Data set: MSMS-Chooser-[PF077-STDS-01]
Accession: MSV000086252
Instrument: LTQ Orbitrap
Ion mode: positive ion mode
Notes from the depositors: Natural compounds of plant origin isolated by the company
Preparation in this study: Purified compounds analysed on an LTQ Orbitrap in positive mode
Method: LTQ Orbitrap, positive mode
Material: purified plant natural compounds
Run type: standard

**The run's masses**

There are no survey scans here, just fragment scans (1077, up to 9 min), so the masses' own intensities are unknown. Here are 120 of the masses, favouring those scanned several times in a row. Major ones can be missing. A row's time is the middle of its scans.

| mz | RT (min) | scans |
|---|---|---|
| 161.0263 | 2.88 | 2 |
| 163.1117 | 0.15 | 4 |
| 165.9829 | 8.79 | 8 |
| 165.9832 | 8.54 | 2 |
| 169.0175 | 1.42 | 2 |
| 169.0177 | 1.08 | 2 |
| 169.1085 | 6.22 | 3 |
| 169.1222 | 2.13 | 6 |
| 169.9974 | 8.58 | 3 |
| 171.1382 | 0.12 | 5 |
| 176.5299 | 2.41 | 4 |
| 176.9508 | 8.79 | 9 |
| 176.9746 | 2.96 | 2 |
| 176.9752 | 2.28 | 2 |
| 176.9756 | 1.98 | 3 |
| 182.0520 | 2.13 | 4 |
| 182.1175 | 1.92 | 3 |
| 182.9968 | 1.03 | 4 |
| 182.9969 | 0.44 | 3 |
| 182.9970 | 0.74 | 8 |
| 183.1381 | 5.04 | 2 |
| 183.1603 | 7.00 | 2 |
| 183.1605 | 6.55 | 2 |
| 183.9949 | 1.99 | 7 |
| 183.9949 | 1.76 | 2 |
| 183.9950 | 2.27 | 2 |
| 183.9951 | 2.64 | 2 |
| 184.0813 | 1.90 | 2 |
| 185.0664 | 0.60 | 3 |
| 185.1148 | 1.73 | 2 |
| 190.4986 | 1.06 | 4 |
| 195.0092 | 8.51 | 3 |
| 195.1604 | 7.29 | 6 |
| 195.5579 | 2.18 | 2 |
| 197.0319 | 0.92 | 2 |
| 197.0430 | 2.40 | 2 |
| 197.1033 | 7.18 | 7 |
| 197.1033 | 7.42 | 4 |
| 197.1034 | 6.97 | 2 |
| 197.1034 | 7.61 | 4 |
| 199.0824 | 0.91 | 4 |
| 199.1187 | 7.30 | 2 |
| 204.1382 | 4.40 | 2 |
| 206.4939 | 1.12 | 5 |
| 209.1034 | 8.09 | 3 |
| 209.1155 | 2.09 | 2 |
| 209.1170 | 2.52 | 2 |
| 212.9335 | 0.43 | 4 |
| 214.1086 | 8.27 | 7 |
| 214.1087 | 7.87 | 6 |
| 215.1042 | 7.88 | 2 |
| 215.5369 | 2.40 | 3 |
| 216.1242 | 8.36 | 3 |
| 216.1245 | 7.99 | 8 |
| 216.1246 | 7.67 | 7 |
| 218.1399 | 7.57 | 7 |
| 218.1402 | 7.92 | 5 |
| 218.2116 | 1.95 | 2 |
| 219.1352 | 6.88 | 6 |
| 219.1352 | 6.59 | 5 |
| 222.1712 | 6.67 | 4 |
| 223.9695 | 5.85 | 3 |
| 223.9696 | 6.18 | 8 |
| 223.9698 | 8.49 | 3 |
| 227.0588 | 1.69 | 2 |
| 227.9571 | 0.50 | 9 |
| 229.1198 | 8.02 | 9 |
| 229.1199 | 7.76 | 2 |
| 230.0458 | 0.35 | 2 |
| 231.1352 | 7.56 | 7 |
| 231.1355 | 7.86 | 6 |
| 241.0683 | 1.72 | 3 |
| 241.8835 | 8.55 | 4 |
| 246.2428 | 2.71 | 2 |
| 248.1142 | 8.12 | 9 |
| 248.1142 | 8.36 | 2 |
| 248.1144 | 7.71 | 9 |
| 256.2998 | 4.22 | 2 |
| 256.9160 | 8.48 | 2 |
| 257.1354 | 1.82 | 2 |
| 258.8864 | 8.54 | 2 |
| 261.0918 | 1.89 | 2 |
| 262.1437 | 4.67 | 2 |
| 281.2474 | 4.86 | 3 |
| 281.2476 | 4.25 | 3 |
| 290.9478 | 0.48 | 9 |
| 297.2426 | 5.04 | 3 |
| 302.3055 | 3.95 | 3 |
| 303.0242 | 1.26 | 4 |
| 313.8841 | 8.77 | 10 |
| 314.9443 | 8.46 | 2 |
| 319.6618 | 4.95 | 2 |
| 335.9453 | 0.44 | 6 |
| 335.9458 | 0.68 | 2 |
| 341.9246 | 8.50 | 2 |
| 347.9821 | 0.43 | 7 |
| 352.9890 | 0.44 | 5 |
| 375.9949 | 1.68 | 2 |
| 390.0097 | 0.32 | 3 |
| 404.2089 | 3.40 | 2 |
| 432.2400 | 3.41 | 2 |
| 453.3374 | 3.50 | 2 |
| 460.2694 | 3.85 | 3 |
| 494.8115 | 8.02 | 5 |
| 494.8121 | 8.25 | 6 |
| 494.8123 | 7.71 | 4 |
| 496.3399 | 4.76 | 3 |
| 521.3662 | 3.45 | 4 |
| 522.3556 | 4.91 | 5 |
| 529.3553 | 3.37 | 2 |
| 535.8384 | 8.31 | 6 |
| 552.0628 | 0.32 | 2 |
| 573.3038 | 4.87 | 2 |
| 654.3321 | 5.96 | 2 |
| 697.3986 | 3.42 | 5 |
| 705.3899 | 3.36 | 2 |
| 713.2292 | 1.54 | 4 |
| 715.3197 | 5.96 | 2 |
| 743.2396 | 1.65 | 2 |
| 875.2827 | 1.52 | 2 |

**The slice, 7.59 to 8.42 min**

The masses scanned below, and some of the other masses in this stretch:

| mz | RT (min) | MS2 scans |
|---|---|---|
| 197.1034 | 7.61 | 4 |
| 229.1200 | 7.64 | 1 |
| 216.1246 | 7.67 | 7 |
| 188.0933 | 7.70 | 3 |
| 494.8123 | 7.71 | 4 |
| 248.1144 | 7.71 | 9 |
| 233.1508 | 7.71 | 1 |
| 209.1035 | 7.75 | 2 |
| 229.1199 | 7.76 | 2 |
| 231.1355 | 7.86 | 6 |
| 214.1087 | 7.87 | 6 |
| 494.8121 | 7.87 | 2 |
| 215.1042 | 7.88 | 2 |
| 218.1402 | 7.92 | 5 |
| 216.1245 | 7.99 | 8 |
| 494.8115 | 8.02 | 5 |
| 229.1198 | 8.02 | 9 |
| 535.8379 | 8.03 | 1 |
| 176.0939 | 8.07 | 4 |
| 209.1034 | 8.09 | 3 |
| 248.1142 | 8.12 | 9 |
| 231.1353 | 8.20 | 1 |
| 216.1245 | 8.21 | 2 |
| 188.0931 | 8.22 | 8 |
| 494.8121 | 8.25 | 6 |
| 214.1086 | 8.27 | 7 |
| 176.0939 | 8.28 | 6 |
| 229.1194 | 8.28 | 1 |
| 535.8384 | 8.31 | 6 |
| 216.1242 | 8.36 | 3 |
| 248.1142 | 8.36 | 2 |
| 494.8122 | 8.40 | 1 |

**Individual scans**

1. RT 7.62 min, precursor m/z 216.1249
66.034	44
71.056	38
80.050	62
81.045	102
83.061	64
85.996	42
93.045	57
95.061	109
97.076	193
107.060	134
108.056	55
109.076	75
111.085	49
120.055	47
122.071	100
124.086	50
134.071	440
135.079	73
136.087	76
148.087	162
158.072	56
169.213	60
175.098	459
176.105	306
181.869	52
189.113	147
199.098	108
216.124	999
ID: The ion is C11H14N5+.
Fragment ions:
216.124 C11H14N5+ precursor
199.098 C11H11N4+
189.113 C10H13N4+
175.098 C9H11N4+
158.072 C9H8N3+
148.087 C8H10N3+
136.087 C7H10N3+
134.071 C7H8N3+
124.086 C6H10N3+
122.071 C6H8N3+
120.055 C6H6N3+
109.076 C6H9N2+
108.056 C5H6N3+
107.060 C6H7N2+
97.076 C5H9N2+
95.061 C5H7N2+
93.045 C5H5N2+
83.061 C4H7N2+
81.045 C4H5N2+
80.050 C5H6N+
66.034 C4H4N+

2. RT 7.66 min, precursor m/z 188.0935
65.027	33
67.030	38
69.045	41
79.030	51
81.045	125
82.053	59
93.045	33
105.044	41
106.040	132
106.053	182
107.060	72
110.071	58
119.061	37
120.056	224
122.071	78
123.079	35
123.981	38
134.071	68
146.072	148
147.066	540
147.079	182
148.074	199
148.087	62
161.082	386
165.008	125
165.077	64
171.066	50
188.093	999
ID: The ion is C9H10N5+.
Fragment ions:
188.093 C9H10N5+ precursor
171.066 C9H7N4+
161.082 C8H9N4+
148.087 C8H10N3+
147.066 C7H7N4+
146.072 C8H8N3+
134.071 C7H8N3+
122.071 C6H8N3+
120.056 C6H6N3+
119.061 C7H7N2+
110.071 C5H8N3+
107.060 C6H7N2+
106.040 C5H4N3+
105.044 C6H5N2+
93.045 C5H5N2+
81.045 C4H5N2+
79.030 C4H3N2+
69.045 C3H5N2+
67.030 C3H3N2+

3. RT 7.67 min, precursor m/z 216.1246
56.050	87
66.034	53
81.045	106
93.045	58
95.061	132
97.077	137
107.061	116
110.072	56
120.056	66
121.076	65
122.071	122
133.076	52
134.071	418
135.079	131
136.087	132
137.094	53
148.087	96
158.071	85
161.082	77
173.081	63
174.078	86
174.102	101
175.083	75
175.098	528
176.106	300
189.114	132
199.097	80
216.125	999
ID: The ion is C11H14N5+.
Fragment ions:
216.125 C11H14N5+ precursor
199.097 C11H11N4+
189.114 C10H13N4+
175.098 C9H11N4+
174.102 C10H12N3+
174.078 C8H8N5+
173.081 C9H9N4+
161.082 C8H9N4+
158.071 C9H8N3+
148.087 C8H10N3+
136.087 C7H10N3+
134.071 C7H8N3+
133.076 C8H9N2+
122.071 C6H8N3+
121.076 C7H9N2+
120.056 C6H6N3+
110.072 C5H8N3+
107.061 C6H7N2+
97.077 C5H9N2+
95.061 C5H7N2+
93.045 C5H5N2+
81.045 C4H5N2+
66.034 C4H4N+
56.050 C3H6N+

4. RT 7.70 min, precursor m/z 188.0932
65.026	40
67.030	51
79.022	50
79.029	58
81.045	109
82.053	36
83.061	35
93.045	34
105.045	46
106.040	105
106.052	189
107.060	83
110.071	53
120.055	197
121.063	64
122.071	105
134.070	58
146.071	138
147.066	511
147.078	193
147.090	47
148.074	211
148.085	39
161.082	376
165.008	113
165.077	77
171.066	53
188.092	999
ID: The ion is C9H10N5+.
Fragment ions:
188.092 C9H10N5+ precursor
171.066 C9H7N4+
161.082 C8H9N4+
147.066 C7H7N4+
146.071 C8H8N3+
134.070 C7H8N3+
122.071 C6H8N3+
120.055 C6H6N3+
110.071 C5H8N3+
107.060 C6H7N2+
106.040 C5H4N3+
105.045 C6H5N2+
93.045 C5H5N2+
83.061 C4H7N2+
81.045 C4H5N2+
79.029 C4H3N2+
67.030 C3H3N2+

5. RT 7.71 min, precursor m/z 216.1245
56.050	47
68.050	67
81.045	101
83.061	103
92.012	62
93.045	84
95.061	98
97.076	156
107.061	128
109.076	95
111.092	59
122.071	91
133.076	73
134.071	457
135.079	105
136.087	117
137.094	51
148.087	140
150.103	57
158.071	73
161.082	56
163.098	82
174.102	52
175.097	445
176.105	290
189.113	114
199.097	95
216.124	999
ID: The ion is C11H14N5+.
Fragment ions:
216.124 C11H14N5+ precursor
199.097 C11H11N4+
189.113 C10H13N4+
175.097 C9H11N4+
174.102 C10H12N3+
163.098 C8H11N4+
161.082 C8H9N4+
158.071 C9H8N3+
150.103 C8H12N3+
148.087 C8H10N3+
136.087 C7H10N3+
134.071 C7H8N3+
133.076 C8H9N2+
122.071 C6H8N3+
111.092 C6H11N2+
109.076 C6H9N2+
107.061 C6H7N2+
97.076 C5H9N2+
95.061 C5H7N2+
93.045 C5H5N2+
83.061 C4H7N2+
81.045 C4H5N2+
68.050 C4H6N+
56.050 C3H6N+

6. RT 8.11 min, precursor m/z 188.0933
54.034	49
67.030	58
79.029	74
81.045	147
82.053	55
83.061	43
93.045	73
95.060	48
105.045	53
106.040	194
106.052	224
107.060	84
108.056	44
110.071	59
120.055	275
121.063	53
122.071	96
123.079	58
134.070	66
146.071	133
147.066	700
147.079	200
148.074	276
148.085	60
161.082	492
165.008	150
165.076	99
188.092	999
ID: The ion is C9H10N5+.
Fragment ions:
188.092 C9H10N5+ precursor
161.082 C8H9N4+
148.085 C8H10N3+
147.066 C7H7N4+
146.071 C8H8N3+
134.070 C7H8N3+
122.071 C6H8N3+
120.055 C6H6N3+
110.071 C5H8N3+
107.060 C6H7N2+
106.040 C5H4N3+
105.045 C6H5N2+
95.060 C5H7N2+
93.045 C5H5N2+
83.061 C4H7N2+
81.045 C4H5N2+
79.029 C4H3N2+
67.030 C3H3N2+
54.034 C3H4N+

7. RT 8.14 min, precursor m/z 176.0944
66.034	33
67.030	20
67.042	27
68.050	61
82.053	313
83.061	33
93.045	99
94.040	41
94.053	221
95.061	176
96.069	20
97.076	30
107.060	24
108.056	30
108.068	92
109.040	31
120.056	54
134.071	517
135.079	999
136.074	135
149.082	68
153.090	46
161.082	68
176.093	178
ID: The ion is C8H10N5+.
Fragment ions:
176.093 C8H10N5+ precursor
149.082 C7H9N4+
134.071 C7H8N3+
120.056 C6H6N3+
95.061 C5H7N2+
94.040 C4H4N3+
93.045 C5H5N2+
68.050 C4H6N+

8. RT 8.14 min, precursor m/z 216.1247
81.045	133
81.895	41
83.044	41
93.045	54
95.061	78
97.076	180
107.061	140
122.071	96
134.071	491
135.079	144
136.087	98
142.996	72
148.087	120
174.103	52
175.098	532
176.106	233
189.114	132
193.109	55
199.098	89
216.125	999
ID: The ion is C11H14N5+.
Fragment ions:
216.125 C11H14N5+ precursor
199.098 C11H11N4+
189.114 C10H13N4+
175.098 C9H11N4+
174.103 C10H12N3+
148.087 C8H10N3+
136.087 C7H10N3+
134.071 C7H8N3+
122.071 C6H8N3+
107.061 C6H7N2+
97.076 C5H9N2+
95.061 C5H7N2+
93.045 C5H5N2+
81.045 C4H5N2+

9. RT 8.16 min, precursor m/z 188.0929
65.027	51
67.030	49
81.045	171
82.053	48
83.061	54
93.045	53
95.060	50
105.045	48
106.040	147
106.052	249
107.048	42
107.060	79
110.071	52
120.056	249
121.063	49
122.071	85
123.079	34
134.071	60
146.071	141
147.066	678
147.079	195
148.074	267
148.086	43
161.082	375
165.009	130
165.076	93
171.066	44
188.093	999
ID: The ion is C9H10N5+.
Fragment ions:
188.093 C9H10N5+ precursor
171.066 C9H7N4+
161.082 C8H9N4+
148.086 C8H10N3+
147.066 C7H7N4+
146.071 C8H8N3+
134.071 C7H8N3+
122.071 C6H8N3+
120.056 C6H6N3+
110.071 C5H8N3+
107.060 C6H7N2+
106.040 C5H4N3+
105.045 C6H5N2+
95.060 C5H7N2+
93.045 C5H5N2+
83.061 C4H7N2+
81.045 C4H5N2+
67.030 C3H3N2+

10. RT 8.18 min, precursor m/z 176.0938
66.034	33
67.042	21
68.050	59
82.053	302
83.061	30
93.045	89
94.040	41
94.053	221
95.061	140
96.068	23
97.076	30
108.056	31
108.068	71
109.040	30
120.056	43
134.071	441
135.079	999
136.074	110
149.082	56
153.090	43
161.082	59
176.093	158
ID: The ion is C8H10N5+.
Fragment ions:
176.093 C8H10N5+ precursor
149.082 C7H9N4+
134.071 C7H8N3+
120.056 C6H6N3+
95.061 C5H7N2+
94.040 C4H4N3+
93.045 C5H5N2+
68.050 C4H6N+

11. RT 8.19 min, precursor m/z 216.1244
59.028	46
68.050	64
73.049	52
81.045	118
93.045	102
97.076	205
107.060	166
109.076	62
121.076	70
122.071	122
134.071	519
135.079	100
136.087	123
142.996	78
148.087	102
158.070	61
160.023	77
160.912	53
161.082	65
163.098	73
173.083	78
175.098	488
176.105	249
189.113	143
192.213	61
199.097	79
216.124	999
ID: The ion is C11H14N5+.
Fragment ions:
216.124 C11H14N5+ precursor
199.097 C11H11N4+
189.113 C10H13N4+
175.098 C9H11N4+
173.083 C9H9N4+
163.098 C8H11N4+
161.082 C8H9N4+
158.070 C9H8N3+
148.087 C8H10N3+
136.087 C7H10N3+
134.071 C7H8N3+
122.071 C6H8N3+
121.076 C7H9N2+
109.076 C6H9N2+
107.060 C6H7N2+
97.076 C5H9N2+
93.045 C5H5N2+
81.045 C4H5N2+
68.050 C4H6N+

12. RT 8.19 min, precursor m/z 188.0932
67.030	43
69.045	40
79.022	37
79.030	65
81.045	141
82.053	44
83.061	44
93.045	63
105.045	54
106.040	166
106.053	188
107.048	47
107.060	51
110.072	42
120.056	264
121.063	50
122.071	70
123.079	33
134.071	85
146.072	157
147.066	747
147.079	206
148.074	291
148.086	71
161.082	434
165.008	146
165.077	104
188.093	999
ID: The ion is C9H10N5+.
Fragment ions:
188.093 C9H10N5+ precursor
161.082 C8H9N4+
148.086 C8H10N3+
147.066 C7H7N4+
146.072 C8H8N3+
134.071 C7H8N3+
122.071 C6H8N3+
120.056 C6H6N3+
110.072 C5H8N3+
107.060 C6H7N2+
106.040 C5H4N3+
105.045 C6H5N2+
93.045 C5H5N2+
83.061 C4H7N2+
81.045 C4H5N2+
79.030 C4H3N2+
69.045 C3H5N2+
67.030 C3H3N2+

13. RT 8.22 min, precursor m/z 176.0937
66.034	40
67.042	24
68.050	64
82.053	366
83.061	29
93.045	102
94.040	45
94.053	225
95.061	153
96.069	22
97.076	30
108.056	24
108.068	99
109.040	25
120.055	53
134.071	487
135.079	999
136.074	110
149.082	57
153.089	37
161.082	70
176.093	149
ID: The ion is C8H10N5+.
Fragment ions:
176.093 C8H10N5+ precursor
149.082 C7H9N4+
134.071 C7H8N3+
120.055 C6H6N3+
95.061 C5H7N2+
94.040 C4H4N3+
93.045 C5H5N2+
68.050 C4H6N+
66.034 C4H4N+

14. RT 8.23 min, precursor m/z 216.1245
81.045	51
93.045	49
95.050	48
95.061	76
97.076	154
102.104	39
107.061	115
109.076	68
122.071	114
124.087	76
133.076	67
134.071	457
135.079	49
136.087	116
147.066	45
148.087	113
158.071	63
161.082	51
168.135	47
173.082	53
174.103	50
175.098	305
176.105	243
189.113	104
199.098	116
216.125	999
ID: The ion is C11H14N5+.
Fragment ions:
216.125 C11H14N5+ precursor
199.098 C11H11N4+
189.113 C10H13N4+
175.098 C9H11N4+
174.103 C10H12N3+
173.082 C9H9N4+
161.082 C8H9N4+
158.071 C9H8N3+
148.087 C8H10N3+
147.066 C7H7N4+
136.087 C7H10N3+
134.071 C7H8N3+
133.076 C8H9N2+
124.087 C6H10N3+
122.071 C6H8N3+
109.076 C6H9N2+
107.061 C6H7N2+
97.076 C5H9N2+
95.061 C5H7N2+
93.045 C5H5N2+
81.045 C4H5N2+

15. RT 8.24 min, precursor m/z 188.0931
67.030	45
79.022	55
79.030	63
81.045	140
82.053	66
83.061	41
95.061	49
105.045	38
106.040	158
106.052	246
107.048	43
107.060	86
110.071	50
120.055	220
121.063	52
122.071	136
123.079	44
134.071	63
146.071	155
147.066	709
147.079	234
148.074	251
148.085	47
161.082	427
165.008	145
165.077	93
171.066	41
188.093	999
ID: The ion is C9H10N5+.
Fragment ions:
188.093 C9H10N5+ precursor
171.066 C9H7N4+
161.082 C8H9N4+
147.066 C7H7N4+
146.071 C8H8N3+
134.071 C7H8N3+
122.071 C6H8N3+
120.055 C6H6N3+
110.071 C5H8N3+
107.060 C6H7N2+
106.040 C5H4N3+
105.045 C6H5N2+
95.061 C5H7N2+
83.061 C4H7N2+
81.045 C4H5N2+
79.030 C4H3N2+
67.030 C3H3N2+

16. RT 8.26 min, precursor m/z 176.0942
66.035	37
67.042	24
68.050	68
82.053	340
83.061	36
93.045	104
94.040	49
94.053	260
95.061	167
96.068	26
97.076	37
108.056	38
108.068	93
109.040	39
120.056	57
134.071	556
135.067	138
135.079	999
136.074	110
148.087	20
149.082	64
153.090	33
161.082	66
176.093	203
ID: The ion is C8H10N5+.
Fragment ions:
176.093 C8H10N5+ precursor
149.082 C7H9N4+
135.067 C6H7N4+
134.071 C7H8N3+
120.056 C6H6N3+
95.061 C5H7N2+
94.040 C4H4N3+
93.045 C5H5N2+
68.050 C4H6N+

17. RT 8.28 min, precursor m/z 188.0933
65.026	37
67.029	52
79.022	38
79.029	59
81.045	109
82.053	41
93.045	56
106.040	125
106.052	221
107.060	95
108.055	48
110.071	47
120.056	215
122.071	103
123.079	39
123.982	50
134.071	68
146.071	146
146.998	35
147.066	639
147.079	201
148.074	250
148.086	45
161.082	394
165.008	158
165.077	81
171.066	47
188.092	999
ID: The ion is C9H10N5+.
Fragment ions:
188.092 C9H10N5+ precursor
171.066 C9H7N4+
161.082 C8H9N4+
148.086 C8H10N3+
147.066 C7H7N4+
146.071 C8H8N3+
134.071 C7H8N3+
122.071 C6H8N3+
120.056 C6H6N3+
110.071 C5H8N3+
107.060 C6H7N2+
106.040 C5H4N3+
93.045 C5H5N2+
81.045 C4H5N2+
79.029 C4H3N2+
67.029 C3H3N2+

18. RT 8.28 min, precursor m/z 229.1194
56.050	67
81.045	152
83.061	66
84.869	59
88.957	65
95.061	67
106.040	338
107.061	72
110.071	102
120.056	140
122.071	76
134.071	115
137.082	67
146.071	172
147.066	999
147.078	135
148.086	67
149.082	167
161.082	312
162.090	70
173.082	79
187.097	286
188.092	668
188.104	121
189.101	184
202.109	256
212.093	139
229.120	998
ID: The ion is C11H13N6+. Another ion of the same compound would help confirm this.
Fragment ions:
229.120 C11H13N6+ precursor
212.093 C11H10N5+
202.109 C10H12N5+
188.092 C9H10N5+
187.097 C10H11N4+
173.082 C9H9N4+
161.082 C8H9N4+
149.082 C7H9N4+
148.086 C8H10N3+
147.066 C7H7N4+
146.071 C8H8N3+
137.082 C6H9N4+
134.071 C7H8N3+
122.071 C6H8N3+
120.056 C6H6N3+
110.071 C5H8N3+
107.061 C6H7N2+
106.040 C5H4N3+
95.061 C5H7N2+
83.061 C4H7N2+
81.045 C4H5N2+
56.050 C3H6N+

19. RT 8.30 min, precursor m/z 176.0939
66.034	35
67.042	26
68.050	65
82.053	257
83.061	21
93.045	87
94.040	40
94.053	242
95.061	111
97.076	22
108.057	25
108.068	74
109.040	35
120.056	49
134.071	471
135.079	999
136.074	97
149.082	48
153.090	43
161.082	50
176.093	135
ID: The ion is C8H10N5+.
Fragment ions:
176.093 C8H10N5+ precursor
149.082 C7H9N4+
134.071 C7H8N3+
120.056 C6H6N3+
95.061 C5H7N2+
94.040 C4H4N3+
93.045 C5H5N2+
68.050 C4H6N+

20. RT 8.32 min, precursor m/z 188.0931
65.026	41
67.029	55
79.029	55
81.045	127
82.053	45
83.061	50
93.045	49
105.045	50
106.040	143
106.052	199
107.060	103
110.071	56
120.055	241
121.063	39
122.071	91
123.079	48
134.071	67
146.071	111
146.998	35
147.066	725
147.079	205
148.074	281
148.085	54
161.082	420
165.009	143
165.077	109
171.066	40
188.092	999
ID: The ion is C9H10N5+.
Fragment ions:
188.092 C9H10N5+ precursor
171.066 C9H7N4+
161.082 C8H9N4+
148.085 C8H10N3+
147.066 C7H7N4+
146.071 C8H8N3+
134.071 C7H8N3+
122.071 C6H8N3+
120.055 C6H6N3+
110.071 C5H8N3+
107.060 C6H7N2+
106.040 C5H4N3+
105.045 C6H5N2+
93.045 C5H5N2+
83.061 C4H7N2+
81.045 C4H5N2+
79.029 C4H3N2+
67.029 C3H3N2+

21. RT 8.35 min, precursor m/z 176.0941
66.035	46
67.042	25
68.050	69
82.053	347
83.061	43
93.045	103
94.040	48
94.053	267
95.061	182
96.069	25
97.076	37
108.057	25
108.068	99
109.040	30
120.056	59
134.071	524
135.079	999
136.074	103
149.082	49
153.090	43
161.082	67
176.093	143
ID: The ion is C8H10N5+.
Fragment ions:
176.093 C8H10N5+ precursor
149.082 C7H9N4+
134.071 C7H8N3+
120.056 C6H6N3+
95.061 C5H7N2+
94.040 C4H4N3+
93.045 C5H5N2+
83.061 C4H7N2+
68.050 C4H6N+
66.035 C4H4N+

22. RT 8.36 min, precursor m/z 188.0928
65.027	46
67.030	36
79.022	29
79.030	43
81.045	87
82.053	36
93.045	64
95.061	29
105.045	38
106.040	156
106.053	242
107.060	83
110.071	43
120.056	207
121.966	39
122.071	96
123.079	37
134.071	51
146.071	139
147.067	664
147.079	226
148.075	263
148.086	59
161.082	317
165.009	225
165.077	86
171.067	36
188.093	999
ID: The ion is C9H10N5+.
Fragment ions:
188.093 C9H10N5+ precursor
171.067 C9H7N4+
161.082 C8H9N4+
148.086 C8H10N3+
147.067 C7H7N4+
146.071 C8H8N3+
134.071 C7H8N3+
122.071 C6H8N3+
120.056 C6H6N3+
110.071 C5H8N3+
107.060 C6H7N2+
106.040 C5H4N3+
105.045 C6H5N2+
95.061 C5H7N2+
93.045 C5H5N2+
81.045 C4H5N2+
79.030 C4H3N2+
67.030 C3H3N2+

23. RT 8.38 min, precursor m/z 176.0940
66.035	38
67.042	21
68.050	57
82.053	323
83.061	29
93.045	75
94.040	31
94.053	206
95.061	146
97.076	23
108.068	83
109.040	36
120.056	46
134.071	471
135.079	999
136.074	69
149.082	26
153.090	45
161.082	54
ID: The ion is C8H10N5+.
Fragment ions:
134.071 C7H8N3+
120.056 C6H6N3+
95.061 C5H7N2+
93.045 C5H5N2+
68.050 C4H6N+

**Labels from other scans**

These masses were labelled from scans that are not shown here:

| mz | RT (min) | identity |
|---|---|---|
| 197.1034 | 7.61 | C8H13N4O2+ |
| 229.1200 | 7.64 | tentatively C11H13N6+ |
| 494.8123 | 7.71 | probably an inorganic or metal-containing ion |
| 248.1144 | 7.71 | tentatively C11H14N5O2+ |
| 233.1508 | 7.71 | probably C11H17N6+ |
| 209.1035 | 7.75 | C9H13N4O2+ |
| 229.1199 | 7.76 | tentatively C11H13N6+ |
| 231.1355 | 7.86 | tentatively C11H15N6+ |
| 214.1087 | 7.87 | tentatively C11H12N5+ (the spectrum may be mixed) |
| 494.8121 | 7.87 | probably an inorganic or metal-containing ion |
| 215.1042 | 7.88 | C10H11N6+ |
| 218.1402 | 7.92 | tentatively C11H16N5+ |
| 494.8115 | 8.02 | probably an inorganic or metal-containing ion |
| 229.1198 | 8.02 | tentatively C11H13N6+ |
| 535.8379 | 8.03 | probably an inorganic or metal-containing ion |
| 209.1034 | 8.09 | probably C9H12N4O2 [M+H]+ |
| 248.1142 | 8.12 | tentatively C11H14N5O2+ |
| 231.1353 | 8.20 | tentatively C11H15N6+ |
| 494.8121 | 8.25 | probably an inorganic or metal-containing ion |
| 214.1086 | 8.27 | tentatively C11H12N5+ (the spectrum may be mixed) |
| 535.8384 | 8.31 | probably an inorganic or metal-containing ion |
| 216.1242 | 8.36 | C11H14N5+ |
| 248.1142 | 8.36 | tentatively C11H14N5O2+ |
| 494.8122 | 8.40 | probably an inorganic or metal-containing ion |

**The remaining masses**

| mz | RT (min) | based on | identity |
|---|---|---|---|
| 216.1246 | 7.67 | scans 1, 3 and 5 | C11H14N5+ |
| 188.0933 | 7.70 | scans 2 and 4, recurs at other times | C9H10N5+ (perhaps background, or a peak's tail) |
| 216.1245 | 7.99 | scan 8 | C11H14N5+ |
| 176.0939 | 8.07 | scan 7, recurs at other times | C8H10N5+ (perhaps background, or a peak's tail) |
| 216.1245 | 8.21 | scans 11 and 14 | C11H14N5+ |
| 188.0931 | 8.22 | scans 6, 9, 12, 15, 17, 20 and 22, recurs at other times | C9H10N5+ (perhaps background, or a peak's tail) |
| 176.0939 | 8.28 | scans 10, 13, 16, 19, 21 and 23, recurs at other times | C8H10N5+ (perhaps background, or a peak's tail) |
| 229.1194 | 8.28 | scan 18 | probably C11H13N6+ |